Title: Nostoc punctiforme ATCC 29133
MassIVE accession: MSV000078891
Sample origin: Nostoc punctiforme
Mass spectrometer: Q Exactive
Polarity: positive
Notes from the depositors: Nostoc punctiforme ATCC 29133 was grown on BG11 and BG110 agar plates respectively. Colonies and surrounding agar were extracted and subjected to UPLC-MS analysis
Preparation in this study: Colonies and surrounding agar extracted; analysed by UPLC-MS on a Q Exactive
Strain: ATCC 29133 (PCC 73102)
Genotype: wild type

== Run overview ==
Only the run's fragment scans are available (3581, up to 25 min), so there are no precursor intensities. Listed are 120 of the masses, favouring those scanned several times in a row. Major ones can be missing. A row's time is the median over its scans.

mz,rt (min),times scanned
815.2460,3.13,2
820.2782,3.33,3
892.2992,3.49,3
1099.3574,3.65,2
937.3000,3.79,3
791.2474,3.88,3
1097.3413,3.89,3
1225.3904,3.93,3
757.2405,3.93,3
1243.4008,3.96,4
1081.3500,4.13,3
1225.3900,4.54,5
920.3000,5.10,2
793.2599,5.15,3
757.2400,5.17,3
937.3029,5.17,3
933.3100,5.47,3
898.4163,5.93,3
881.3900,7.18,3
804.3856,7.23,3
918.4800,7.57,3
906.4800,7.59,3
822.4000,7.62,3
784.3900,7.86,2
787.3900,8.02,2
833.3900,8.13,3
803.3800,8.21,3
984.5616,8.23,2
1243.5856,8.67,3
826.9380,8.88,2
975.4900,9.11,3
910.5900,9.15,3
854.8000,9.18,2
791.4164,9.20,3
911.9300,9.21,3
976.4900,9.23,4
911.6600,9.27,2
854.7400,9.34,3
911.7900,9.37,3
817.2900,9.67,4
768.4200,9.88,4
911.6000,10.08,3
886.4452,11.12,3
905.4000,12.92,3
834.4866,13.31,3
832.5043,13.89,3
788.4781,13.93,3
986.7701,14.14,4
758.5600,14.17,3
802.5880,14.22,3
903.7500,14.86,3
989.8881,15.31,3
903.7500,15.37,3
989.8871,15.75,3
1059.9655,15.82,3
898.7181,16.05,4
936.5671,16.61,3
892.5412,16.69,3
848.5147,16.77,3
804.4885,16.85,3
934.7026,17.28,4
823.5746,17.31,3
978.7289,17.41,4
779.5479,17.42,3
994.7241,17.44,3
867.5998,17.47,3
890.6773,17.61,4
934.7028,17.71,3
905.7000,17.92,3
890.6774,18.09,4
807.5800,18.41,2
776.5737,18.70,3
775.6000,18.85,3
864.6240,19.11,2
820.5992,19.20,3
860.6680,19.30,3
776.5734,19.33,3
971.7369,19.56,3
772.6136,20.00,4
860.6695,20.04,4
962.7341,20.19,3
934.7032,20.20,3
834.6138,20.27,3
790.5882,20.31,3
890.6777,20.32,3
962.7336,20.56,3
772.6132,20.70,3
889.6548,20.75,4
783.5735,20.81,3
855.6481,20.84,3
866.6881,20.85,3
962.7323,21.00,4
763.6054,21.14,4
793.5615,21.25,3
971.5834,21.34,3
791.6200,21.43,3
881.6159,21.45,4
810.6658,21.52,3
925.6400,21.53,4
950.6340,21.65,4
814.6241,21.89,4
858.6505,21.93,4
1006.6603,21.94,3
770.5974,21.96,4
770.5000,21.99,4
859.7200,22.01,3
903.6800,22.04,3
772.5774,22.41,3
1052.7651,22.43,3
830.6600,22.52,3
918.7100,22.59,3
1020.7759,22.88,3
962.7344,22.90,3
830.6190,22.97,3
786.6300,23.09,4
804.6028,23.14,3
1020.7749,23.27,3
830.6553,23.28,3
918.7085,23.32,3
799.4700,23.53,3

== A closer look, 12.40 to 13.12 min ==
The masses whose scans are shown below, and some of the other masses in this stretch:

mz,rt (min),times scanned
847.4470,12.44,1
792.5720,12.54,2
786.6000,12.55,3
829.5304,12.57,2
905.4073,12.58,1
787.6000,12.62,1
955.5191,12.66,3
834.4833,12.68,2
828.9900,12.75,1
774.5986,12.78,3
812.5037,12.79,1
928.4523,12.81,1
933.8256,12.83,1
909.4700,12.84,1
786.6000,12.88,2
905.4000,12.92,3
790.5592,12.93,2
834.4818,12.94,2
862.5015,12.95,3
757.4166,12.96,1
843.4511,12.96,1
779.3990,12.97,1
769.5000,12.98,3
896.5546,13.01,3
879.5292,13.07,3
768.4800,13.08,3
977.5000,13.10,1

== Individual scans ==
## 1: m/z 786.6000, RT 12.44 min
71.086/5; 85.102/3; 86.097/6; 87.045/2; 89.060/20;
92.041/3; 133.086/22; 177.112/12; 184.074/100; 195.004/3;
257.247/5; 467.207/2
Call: PC 36:2, C44H84NO8P, [M+H]+; phosphatidylcholine by its class-specific fragments. Only the total of carbons and double bonds is known.
Peak assignments:
  71.086: C5H11+
  86.097: C5H12N+
  184.074: C5H15NO4P+
  257.247: C16H33O2+

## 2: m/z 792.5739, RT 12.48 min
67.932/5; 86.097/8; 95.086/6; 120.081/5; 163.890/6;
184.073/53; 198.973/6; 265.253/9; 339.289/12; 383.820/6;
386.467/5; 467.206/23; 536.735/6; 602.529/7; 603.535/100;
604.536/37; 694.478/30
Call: The ion is best explained as C42H83NO10P+.
Peak assignments:
  86.097: C5H12N+
  95.086: C7H11+
  184.073: C5H15NO4P+
  265.253: C18H33O+
  339.289: C21H39O3+
  467.206: C20H36O10P+
  602.529: C35H73NO4P+
  603.535: C39H71O4+

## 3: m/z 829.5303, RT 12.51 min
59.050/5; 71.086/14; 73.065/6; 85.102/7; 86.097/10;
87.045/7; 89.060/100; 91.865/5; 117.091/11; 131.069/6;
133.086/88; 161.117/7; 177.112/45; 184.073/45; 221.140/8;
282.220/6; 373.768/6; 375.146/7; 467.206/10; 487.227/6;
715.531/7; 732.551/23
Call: Small ions: 133.086 C6H13O3+, 117.091 C6H13O2+, 89.060 C4H9O2+, 87.045 C4H7O2+, 86.097 C5H12N+, 85.102 C6H13+, 73.065 C4H9O+, 71.086 C5H11+. Often a marker: 133.086 (polyethylene glycol unit), 89.060 (polyethylene glycol unit); isomers are possible.

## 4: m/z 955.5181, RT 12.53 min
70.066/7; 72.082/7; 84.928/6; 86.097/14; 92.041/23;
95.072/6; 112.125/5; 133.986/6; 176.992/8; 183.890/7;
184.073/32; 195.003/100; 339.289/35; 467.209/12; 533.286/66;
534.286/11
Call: Small ions: 86.097 C5H12N+, 72.082 C4H10N+, 70.066 C4H8N+.

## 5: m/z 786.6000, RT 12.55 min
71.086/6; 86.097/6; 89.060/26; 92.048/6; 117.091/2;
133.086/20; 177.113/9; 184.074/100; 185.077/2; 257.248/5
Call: Level 3: PC 36:2 | C44H84NO8P | [M+H]+. Sum composition; the individual chains are not resolved.
Peak assignments:
  71.086: C5H11+
  86.097: C5H12N+
  184.074: C5H15NO4P+
  257.248: C16H33O2+

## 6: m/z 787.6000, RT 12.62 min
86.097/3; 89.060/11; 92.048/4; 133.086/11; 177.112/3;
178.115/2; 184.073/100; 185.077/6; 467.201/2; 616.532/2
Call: Best ion formula, uncertain: C44H85NO8P+. The selected precursor is its M+1 isotope peak. Estimated probability 0.78.

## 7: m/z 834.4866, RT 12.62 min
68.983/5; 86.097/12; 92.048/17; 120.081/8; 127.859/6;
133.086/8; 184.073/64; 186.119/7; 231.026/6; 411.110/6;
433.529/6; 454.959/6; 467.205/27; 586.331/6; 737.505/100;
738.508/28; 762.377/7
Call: Small ions: 86.097 C5H12N+.

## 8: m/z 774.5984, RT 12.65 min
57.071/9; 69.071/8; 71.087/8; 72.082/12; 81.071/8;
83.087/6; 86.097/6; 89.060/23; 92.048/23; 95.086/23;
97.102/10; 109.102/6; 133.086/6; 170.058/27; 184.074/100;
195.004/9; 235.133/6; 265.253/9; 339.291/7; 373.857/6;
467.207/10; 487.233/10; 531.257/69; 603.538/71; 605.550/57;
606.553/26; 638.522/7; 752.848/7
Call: phosphatidylcholine; PC 35:1; C43H84NO8P; [M+H]+.
Peak assignments:
  57.071: C4H9+
  69.071: C5H9+
  71.087: C5H11+
  72.082: C4H10N+
  81.071: C6H9+
  83.087: C6H11+
  86.097: C5H12N+
  95.086: C7H11+
  97.102: C7H13+
  109.102: C8H13+
  170.058: C4H13NO4P+
  184.074: C5H15NO4P+
  235.133: C14H19O3+
  265.253: C18H33O+
  339.291: C21H39O3+
  603.538: C39H71O4+
  605.550: C39H73O4+

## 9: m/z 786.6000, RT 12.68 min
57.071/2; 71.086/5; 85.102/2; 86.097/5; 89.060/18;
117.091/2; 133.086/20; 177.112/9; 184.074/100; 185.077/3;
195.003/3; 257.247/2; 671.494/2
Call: phosphatidylcholine; PC 36:2; C44H84NO8P; [M+H]+. Sum composition; the individual chains are not resolved.
Peak assignments:
  71.086: C5H11+
  86.097: C5H12N+
  184.074: C5H15NO4P+

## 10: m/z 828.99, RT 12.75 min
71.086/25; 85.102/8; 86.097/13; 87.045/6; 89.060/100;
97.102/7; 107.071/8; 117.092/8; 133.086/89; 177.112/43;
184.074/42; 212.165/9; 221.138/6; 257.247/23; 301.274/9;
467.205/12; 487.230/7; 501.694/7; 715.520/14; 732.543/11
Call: Small ions: 117.092 C6H13O2+, 107.071 C4H11O3+, 97.102 C7H13+, 89.060 C4H9O2+, 87.045 C4H7O2+, 86.097 C5H12N+, 85.102 C6H13+, 71.086 C5H11+. Often a marker: 89.060 (polyethylene glycol unit); isomers are possible.

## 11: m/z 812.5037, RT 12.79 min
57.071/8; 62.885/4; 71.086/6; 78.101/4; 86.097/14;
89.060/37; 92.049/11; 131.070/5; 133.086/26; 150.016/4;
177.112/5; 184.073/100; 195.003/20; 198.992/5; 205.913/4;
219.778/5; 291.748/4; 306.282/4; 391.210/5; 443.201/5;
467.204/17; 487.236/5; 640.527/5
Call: Small ions: 133.086 C6H13O3+, 92.049 C6H6N+, 89.060 C4H9O2+, 86.097 C5H12N+, 71.086 C5H11+, 57.071 C4H9+. Often a marker: 133.086 (polyethylene glycol unit), 89.060 (polyethylene glycol unit); isomers are possible.

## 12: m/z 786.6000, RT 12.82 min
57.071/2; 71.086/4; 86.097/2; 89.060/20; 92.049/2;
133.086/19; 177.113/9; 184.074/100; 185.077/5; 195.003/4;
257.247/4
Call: Level 3: PC 36:2 | C44H84NO8P | [M+H]+. Only the total of carbons and double bonds is known.
Peak assignments:
  71.086: C5H11+
  184.074: C5H15NO4P+

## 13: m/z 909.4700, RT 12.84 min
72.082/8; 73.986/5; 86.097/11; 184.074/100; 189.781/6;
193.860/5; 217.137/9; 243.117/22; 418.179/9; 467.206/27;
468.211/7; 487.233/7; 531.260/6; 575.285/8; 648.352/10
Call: Small ions: 86.097 C5H12N+, 72.082 C4H10N+.

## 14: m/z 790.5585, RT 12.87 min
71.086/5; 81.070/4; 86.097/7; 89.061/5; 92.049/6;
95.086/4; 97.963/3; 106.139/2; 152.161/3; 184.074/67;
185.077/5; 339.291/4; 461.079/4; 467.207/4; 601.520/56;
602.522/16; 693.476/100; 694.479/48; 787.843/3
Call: Formula only (level 4): ion C42H81NO10P+; adduct uncertain.
Peak assignments:
  71.086: C5H11+
  86.097: C5H12N+
  92.049: C6H6N+
  184.074: C5H15NO4P+
  339.291: C21H39O3+
  601.520: C39H69O4+
  693.476: C39H68NO7P+•

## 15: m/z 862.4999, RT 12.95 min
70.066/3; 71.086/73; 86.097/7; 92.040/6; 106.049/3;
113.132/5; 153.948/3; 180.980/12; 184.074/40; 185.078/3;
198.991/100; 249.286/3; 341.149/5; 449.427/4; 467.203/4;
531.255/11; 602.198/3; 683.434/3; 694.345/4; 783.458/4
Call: Small ions: 113.132 C8H17+, 86.097 C5H12N+, 71.086 C5H11+.

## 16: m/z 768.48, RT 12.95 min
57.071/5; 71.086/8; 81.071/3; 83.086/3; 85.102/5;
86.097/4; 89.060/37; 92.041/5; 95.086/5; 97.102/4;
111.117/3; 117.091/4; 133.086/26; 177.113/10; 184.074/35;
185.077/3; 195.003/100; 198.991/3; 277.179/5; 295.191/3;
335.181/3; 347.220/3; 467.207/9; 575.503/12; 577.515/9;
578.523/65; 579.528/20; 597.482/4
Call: Small ions: 133.086 C6H13O3+, 95.086 C7H11+, 89.060 C4H9O2+, 71.086 C5H11+. Often a marker: 133.086 (polyethylene glycol unit), 89.060 (polyethylene glycol unit); isomers are possible.

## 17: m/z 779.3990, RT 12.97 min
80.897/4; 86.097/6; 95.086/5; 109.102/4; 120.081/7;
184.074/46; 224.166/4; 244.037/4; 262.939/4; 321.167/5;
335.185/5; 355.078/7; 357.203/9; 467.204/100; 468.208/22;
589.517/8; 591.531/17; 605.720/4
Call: Small ions: 86.097 C5H12N+.

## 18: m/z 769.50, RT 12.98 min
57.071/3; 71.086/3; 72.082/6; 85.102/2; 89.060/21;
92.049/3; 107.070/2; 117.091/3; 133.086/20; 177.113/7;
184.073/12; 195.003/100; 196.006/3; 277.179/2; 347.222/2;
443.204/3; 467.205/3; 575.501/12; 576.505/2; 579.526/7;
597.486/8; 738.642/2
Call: Small ions: 133.086 C6H13O3+, 89.060 C4H9O2+, 72.082 C4H10N+. Often a marker: 133.086 (polyethylene glycol unit), 89.060 (polyethylene glycol unit); isomers are possible.

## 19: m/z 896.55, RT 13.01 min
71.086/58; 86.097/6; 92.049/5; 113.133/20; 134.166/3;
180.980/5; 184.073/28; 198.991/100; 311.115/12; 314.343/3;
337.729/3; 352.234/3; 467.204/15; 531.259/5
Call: Small ions: 113.133 C8H17+, 86.097 C5H12N+, 71.086 C5H11+.

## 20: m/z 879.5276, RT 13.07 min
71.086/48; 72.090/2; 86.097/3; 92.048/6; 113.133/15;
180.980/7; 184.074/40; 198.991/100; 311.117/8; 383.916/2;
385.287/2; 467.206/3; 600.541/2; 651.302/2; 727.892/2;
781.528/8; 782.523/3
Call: Small ions: 113.133 C8H17+, 71.086 C5H11+.

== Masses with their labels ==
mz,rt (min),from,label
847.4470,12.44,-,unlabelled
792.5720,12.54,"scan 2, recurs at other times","C42H83NO10P+ (perhaps background, or a peak's tail)"
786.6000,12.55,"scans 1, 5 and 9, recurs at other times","PC 36:2, C44H84NO8P [M+H]+ (perhaps background, or a peak's tail)"
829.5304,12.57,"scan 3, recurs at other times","unlabelled (perhaps background, or a peak's tail)"
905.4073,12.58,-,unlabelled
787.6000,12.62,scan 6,perhaps an isotope peak of C44H85NO8P+
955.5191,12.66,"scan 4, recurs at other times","unlabelled (perhaps background, or a peak's tail)"
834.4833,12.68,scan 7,unlabelled
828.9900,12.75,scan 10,unlabelled
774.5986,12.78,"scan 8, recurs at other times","PC 35:1, C43H84NO8P [M+H]+ (perhaps background, or a peak's tail)"
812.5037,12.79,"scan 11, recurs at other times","unlabelled (perhaps background, or a peak's tail)"
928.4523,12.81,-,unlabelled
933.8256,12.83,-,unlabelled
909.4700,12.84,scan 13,unlabelled
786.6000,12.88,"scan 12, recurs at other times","PC 36:2, C44H84NO8P [M+H]+ (perhaps background, or a peak's tail)"
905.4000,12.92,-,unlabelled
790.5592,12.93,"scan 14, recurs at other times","C42H81NO10P+ (perhaps background, or a peak's tail)"
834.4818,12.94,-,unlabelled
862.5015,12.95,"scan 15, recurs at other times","unlabelled (perhaps background, or a peak's tail)"
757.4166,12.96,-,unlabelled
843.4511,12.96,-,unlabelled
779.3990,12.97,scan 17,unlabelled
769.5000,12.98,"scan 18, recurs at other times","unlabelled (perhaps background, or a peak's tail)"
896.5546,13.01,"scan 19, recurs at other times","unlabelled (perhaps background, or a peak's tail)"
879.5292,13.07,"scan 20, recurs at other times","unlabelled (perhaps background, or a peak's tail)"
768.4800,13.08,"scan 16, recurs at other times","unlabelled (perhaps background, or a peak's tail)"
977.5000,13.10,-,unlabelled